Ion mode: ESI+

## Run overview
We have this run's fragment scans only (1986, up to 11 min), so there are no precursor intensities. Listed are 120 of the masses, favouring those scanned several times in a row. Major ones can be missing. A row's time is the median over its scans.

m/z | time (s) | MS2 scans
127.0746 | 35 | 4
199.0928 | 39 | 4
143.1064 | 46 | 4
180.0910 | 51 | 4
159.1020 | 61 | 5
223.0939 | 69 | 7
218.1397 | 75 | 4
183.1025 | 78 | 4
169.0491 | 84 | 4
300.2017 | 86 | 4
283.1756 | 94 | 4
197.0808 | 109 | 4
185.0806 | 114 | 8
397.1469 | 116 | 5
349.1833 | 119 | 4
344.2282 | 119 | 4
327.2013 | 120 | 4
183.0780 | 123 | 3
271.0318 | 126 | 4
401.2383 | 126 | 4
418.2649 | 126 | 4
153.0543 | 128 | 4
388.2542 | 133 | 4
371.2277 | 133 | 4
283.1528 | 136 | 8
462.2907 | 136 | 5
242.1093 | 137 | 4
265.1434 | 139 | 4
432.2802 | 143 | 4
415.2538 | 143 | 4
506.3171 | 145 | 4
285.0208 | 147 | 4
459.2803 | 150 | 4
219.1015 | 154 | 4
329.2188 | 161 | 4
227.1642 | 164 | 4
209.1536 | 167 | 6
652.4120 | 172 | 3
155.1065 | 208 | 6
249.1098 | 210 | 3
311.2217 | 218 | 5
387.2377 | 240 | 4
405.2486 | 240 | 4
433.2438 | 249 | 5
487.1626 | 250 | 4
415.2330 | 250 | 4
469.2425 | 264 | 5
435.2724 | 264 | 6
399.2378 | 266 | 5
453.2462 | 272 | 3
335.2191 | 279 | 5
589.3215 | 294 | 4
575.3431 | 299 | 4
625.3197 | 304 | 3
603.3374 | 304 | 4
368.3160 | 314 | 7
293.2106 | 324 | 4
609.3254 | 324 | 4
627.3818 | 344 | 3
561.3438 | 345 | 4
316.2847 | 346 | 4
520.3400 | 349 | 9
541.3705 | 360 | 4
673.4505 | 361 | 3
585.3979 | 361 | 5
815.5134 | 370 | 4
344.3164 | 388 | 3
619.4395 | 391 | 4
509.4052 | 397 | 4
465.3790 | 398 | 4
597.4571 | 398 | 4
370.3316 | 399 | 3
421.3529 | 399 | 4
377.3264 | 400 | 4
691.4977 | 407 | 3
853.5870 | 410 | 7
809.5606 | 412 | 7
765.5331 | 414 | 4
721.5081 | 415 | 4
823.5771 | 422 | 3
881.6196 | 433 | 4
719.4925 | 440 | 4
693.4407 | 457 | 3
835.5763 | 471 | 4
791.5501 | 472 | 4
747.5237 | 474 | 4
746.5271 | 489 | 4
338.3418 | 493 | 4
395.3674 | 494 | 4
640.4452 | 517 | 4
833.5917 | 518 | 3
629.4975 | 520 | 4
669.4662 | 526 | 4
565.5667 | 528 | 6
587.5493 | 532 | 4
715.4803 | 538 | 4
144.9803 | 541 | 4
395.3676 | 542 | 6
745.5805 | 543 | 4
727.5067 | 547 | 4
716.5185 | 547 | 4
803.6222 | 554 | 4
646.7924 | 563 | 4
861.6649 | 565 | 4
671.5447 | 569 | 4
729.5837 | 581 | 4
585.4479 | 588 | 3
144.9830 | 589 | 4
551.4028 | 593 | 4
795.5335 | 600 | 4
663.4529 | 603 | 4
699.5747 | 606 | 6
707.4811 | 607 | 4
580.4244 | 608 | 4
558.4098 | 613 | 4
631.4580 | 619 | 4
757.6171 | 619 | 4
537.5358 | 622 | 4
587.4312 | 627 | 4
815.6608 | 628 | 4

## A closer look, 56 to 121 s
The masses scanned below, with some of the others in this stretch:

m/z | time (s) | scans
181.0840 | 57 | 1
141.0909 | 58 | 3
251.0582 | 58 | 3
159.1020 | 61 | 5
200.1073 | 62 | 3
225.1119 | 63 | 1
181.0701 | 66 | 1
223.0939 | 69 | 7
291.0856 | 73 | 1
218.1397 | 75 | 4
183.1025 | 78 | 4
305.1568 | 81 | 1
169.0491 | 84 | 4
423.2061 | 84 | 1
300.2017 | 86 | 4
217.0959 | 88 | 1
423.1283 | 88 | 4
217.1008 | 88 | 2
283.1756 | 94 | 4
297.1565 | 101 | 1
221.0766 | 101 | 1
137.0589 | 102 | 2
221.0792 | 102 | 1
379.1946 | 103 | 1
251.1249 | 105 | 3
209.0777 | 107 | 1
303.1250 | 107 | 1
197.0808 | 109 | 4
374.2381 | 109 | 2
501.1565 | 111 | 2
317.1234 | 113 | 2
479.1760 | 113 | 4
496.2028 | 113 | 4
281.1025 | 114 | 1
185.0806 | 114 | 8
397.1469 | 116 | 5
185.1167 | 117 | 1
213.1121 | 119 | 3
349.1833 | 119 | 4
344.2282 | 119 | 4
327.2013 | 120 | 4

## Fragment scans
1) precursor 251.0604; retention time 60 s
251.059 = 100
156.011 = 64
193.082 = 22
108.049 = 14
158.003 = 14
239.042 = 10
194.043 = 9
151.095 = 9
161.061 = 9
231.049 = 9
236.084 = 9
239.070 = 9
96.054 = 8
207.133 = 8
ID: Best ion formula, uncertain: C10H11N4O2S+. A better scan would help confirm this.

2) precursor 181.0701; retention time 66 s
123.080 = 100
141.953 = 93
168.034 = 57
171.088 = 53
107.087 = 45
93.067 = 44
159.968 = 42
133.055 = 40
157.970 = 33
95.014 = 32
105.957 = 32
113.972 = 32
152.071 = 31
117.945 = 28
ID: Small ions: 123.080 C8H11O+. No confident formula. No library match.

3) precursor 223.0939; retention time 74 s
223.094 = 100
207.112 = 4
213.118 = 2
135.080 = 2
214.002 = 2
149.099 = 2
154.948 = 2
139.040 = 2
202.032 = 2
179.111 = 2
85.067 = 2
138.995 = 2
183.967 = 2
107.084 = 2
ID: Best ion formula, uncertain: C10H16NaO4+. A better scan would help confirm this.

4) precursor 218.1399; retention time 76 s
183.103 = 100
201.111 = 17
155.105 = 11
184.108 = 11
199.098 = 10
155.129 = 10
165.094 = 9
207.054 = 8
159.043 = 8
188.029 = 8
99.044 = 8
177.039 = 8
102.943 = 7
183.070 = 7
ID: Precursor loses H2O + NH3 to 183.103. No confident formula. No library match.

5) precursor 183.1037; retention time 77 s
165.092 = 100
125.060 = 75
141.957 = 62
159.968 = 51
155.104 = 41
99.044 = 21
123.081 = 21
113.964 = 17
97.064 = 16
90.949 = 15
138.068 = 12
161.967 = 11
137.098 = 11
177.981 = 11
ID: Precursor loses H2O to 165.092, CH2O2 to 137.098. No confident formula. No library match.

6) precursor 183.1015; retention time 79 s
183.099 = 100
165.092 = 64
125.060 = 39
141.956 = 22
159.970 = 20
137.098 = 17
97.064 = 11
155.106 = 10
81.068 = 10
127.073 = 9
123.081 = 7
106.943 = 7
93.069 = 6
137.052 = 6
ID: Composition C10H15O3+; not identified further.

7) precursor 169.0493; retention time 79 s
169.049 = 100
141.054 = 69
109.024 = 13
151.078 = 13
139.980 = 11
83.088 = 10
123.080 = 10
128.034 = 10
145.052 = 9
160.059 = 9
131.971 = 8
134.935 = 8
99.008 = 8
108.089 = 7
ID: Best ion formula, uncertain: C8H9O4+.

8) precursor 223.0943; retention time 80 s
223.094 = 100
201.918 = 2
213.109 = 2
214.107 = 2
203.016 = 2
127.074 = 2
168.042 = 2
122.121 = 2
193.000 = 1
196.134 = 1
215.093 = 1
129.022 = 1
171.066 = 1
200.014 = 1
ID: Best ion formula, uncertain: C10H16NaO4+. A better scan would help confirm this.

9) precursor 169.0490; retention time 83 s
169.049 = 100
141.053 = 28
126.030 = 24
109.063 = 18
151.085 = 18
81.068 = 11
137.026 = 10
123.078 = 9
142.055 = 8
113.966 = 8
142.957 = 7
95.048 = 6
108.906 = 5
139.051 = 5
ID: Composition C8H9O4+; not identified further. A better scan would help confirm this.

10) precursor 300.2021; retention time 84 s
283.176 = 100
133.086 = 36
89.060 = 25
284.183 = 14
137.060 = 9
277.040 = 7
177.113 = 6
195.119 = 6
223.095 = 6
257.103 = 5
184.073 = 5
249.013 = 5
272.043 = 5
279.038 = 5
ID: Best ion formula, uncertain: C12H30NO7+. A better scan would help confirm this.

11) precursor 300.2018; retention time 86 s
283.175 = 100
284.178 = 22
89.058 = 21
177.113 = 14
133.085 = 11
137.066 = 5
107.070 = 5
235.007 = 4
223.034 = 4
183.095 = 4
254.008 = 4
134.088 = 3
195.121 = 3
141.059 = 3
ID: Tentatively Hexaethylene glycol, OCCOCCOCCOCCOCCOCCO (C12H26O7, [M+NH4]+).
Peaks: 283.175: C12H27O7+ | 133.085: C6H13O3+ | 107.070: C4H11O3+ | 89.058: C4H9O2+
Ranked candidates for C12H26O7 [M+NH4]+: Hexaethylene glycol, OCCOCCOCCOCCOCCOCCO, p=0.58 | other, p=0.42

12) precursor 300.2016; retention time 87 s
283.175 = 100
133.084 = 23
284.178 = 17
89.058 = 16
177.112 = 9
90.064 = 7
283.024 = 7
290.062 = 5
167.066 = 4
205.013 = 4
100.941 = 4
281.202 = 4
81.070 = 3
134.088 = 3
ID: Best ion formula, uncertain: C12H30NO7+.

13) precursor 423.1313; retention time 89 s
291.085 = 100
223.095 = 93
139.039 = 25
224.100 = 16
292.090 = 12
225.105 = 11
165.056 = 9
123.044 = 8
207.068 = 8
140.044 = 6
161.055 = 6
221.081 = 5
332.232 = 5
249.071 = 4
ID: Small ions: 139.039 C7H7O3+, 123.044 C7H7O2+. No confident formula. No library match.

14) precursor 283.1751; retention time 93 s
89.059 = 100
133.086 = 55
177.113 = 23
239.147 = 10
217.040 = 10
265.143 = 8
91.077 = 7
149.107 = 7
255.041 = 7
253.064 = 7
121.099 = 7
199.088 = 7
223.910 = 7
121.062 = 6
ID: Tentatively Hexaethylene glycol, OCCOCCOCCOCCOCCOCCO (C12H26O7, [M+H]+).
Peaks: 239.147: C10H23O6+ | 133.086: C6H13O3+ | 89.059: C4H9O2+
Ranked candidates for C12H26O7 [M+H]+: Hexaethylene glycol, OCCOCCOCCOCCOCCOCCO, p=0.58 | other, p=0.42

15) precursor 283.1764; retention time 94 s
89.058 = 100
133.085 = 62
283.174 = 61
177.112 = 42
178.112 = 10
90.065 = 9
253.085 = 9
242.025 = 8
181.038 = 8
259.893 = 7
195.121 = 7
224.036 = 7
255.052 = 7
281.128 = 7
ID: Best ion formula, uncertain: C13H23N4O3+. The call may need more than this one scan.

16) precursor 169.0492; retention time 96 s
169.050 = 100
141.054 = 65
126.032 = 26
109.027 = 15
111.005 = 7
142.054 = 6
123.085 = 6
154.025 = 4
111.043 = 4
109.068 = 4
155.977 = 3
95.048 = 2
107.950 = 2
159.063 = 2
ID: Tentatively 2,6-Dimethoxyquinone, COC1=CC(=O)C=C(OC)C1=O (C8H8O4, [M+H]+). A better scan would help confirm this.
Peaks: 169.050: C8H9O4+ (precursor) | 141.054: C7H9O3+ | 111.043: C6H7O2+
Ranked candidates for C8H8O4 [M+H]+: 2,6-Dimethoxyquinone, COC1=CC(=O)C=C(OC)C1=O, p=0.68 | 2,5-Dimethoxy-1,4-benzoquinone, COC1=CC(=O)C(OC)=CC1=O, p=0.07 | 3,5-dimethoxycyclohexa-3,5-diene-1,2-dione, COC1=CC(=O)C(=O)C(OC)=C1, p=0.03 | 4,5-dimethoxycyclohexa-3,5-diene-1,2-dione, COC1=CC(=O)C(=O)C=C1OC, p=0.03 | other, p=0.19

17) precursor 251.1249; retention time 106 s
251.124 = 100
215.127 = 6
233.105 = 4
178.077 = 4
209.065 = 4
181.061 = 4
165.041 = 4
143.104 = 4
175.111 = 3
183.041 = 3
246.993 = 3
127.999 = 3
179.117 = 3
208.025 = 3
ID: Best ion formula, uncertain: C12H20NaO4+. A better scan would help confirm this.

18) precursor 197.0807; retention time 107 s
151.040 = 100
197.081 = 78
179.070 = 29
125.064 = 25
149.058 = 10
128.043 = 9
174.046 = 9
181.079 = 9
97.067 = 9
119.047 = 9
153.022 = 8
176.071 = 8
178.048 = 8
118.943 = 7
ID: C10H13O4+; most likely C10H12O4 as [M+H]+. No structure assigned.

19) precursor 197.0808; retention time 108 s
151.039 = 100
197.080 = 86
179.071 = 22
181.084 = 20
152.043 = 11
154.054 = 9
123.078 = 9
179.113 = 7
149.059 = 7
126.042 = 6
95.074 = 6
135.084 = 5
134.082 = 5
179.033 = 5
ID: C10H13O4+; most likely C10H12O4 as [M+H]+. No structure assigned.
Peaks: 197.080: C10H13O4+ (precursor) | 151.039: C8H7O3+ | 149.059: C9H9O2+
Ranked candidates for C10H12O4 [M+H]+: 5-(1-hydroxypropan-2-yl)-1,3-benzodioxol-4-ol, CC(CO)c1ccc2c(c1O)OCO2, p=0.10 | 4-(2-hydroxypropyl)-1,3-benzodioxol-5-ol, CC(O)Cc1c(O)ccc2c1OCO2, p=0.04 | 7-(2-hydroxypropyl)-1,3-benzodioxol-5-ol, CC(O)Cc1cc(O)cc2c1OCO2, p=0.03 | other, p=0.83

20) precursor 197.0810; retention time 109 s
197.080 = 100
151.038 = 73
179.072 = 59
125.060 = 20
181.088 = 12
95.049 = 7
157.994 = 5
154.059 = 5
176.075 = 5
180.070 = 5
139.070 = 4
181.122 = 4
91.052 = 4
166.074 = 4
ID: Composition C10H13O4+; not identified further. A better scan would help confirm this.

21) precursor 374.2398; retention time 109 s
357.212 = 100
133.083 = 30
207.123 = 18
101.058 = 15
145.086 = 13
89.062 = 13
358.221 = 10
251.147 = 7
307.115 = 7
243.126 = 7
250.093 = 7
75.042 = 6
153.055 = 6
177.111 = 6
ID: Best ion formula, uncertain: C15H36NO9+. A better scan would help confirm this.

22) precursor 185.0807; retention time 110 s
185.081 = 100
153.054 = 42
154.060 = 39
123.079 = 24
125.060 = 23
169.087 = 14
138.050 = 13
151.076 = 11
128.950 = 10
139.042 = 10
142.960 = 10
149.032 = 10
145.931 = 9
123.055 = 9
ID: [M+H]+ of C9H12O4; a weak lead is 3,4,5-Trimethoxyphenol, COc1cc(O)cc(OC)c1OC or something close to it.

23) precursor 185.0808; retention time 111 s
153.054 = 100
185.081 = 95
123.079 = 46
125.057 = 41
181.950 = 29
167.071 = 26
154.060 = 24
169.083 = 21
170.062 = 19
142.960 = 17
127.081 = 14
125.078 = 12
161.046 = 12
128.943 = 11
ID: Composition C9H13O4+; not identified further.

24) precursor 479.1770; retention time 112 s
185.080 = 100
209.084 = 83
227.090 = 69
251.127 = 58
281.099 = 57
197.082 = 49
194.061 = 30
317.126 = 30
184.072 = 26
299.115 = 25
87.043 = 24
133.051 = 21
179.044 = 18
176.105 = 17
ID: C20H31O13+; most likely C20H30O13 as [M+H]+. No structure assigned.

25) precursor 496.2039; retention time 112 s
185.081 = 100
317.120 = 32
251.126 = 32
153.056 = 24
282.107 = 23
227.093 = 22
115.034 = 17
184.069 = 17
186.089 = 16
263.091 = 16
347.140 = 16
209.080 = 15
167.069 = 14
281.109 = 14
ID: Composition C20H34NO13+; not identified further. A better scan would help confirm this.

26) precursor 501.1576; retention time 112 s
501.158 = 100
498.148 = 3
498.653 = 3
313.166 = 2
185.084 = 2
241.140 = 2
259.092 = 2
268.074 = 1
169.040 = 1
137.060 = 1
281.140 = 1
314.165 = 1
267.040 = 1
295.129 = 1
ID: Comes out with scan 24, and together they fit one molecule, C20H30O13, as [M+H]+ there and [M+Na]+ here. That would make the ion C20H30NaO13+.

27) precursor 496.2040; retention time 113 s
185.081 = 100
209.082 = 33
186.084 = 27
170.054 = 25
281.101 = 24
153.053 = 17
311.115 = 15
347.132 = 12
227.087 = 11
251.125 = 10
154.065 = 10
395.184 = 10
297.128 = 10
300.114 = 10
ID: Composition C20H34NO13+; not identified further. A better scan would help confirm this.
Peaks: 347.132: C15H23O9+ | 209.082: C14H11NO+• | 185.081: C9H13O4+ | 154.065: C11H8N+

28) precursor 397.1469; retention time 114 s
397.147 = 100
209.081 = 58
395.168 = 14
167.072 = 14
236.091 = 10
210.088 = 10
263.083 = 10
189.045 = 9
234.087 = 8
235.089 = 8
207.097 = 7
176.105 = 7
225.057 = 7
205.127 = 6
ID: Best ion formula, uncertain: C17H26NaO9+. A better scan would help confirm this.

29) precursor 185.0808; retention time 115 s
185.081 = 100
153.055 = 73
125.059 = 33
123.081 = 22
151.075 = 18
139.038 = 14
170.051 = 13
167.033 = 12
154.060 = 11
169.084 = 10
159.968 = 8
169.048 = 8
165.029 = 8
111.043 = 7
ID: Composition C9H13O4+; not identified further. A better scan would help confirm this.

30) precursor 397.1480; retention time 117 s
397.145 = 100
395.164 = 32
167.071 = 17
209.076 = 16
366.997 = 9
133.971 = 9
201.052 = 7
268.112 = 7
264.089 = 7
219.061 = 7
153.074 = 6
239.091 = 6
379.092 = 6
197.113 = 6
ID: Best ion formula, uncertain: C17H26NaO9+. A better scan would help confirm this.

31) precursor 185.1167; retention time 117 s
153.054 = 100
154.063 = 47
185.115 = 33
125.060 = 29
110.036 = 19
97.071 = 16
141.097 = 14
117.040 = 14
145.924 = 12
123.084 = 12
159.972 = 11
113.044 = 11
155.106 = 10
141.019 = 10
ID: Precursor loses CH2O to 155.106. Small ions: 155.106 C9H15O2+, 125.060 C7H9O2+. No confident formula. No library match.

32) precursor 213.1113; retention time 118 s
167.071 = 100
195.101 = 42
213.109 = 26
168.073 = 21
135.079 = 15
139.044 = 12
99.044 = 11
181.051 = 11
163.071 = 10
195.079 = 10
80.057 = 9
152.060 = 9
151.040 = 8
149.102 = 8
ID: Best ion formula, uncertain: C11H17O4+. A better scan would help confirm this.

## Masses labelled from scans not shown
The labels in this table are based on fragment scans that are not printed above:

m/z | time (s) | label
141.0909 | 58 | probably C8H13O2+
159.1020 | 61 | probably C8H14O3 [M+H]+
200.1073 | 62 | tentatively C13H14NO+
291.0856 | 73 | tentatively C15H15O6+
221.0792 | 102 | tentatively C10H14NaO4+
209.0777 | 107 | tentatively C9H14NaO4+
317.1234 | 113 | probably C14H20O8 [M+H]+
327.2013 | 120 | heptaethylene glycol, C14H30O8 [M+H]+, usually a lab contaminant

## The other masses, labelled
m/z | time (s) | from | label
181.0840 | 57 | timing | probably [M+Na]+ of the molecule that gives 159.1020 (C8H14O3)
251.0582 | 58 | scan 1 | tentatively C10H11N4O2S+
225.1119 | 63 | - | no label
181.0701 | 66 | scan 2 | no label
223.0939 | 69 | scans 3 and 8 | tentatively C10H16NaO4+
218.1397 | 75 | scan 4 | no label
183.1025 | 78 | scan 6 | probably C10H15O3+
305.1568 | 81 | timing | probably [M+Na]+ of the molecule that gives 300.2017 (tentatively Hexaethylene glycol), usually a lab contaminant
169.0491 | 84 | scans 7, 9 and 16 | tentatively 2,6-Dimethoxyquinone, C8H8O4 [M+H]+
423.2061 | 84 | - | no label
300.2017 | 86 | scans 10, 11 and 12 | tentatively Hexaethylene glycol, C12H26O7 [M+NH4]+, usually a lab contaminant
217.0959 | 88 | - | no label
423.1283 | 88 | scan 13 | no label
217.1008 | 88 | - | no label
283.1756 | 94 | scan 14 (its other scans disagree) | tentatively Hexaethylene glycol, C12H26O7 [M+H]+, usually a lab contaminant
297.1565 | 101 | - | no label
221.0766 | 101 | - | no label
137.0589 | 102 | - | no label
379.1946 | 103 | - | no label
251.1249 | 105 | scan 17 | tentatively C12H20NaO4+
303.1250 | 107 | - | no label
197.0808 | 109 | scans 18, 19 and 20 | probably C10H12O4 [M+H]+
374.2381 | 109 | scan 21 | tentatively C15H36NO9+, in a PEG-type series, so probably a contaminant
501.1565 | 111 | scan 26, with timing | probably [M+Na]+ of the molecule that gives 479.1760 (C20H30O13)
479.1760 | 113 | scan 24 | probably C20H30O13 [M+H]+
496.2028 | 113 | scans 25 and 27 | probably C20H34NO13+
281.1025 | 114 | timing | probably [M+H-2H2O]+ of the molecule that gives 317.1234 (C14H20O8)
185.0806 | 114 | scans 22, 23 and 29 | tentatively 3,4,5-Trimethoxyphenol or an isomer, C9H12O4 [M+H]+
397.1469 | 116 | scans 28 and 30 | tentatively C17H26NaO9+
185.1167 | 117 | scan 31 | no label
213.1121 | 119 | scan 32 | tentatively C11H17O4+
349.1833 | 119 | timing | probably [M+Na]+ of the molecule that gives 327.2013 (heptaethylene glycol), usually a lab contaminant
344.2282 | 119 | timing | probably [M+NH4]+ of the molecule that gives 327.2013 (heptaethylene glycol), usually a lab contaminant

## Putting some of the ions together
- At 61 s, 2 masses probably come from one molecule, C8H14O3: 159.1020 [M+H]+ and 181.0840 [M+Na]+.
- At 86 s, 2 masses probably come from one molecule, tentatively Hexaethylene glycol (C12H26O7), usually a lab contaminant: 300.2017 [M+NH4]+ and 305.1568 [M+Na]+.
- At 113 s, 2 masses probably come from one molecule, C14H20O8: 317.1234 [M+H]+ and 281.1025 [M+H-2H2O]+.
- At 113 s, 2 masses probably come from one molecule, C20H30O13: 479.1760 [M+H]+ and 501.1565 [M+Na]+.
- At 120 s, 3 masses probably come from one molecule, heptaethylene glycol (C14H30O8), usually a lab contaminant: 327.2013 [M+H]+, 349.1833 [M+Na]+ and 344.2282 [M+NH4]+.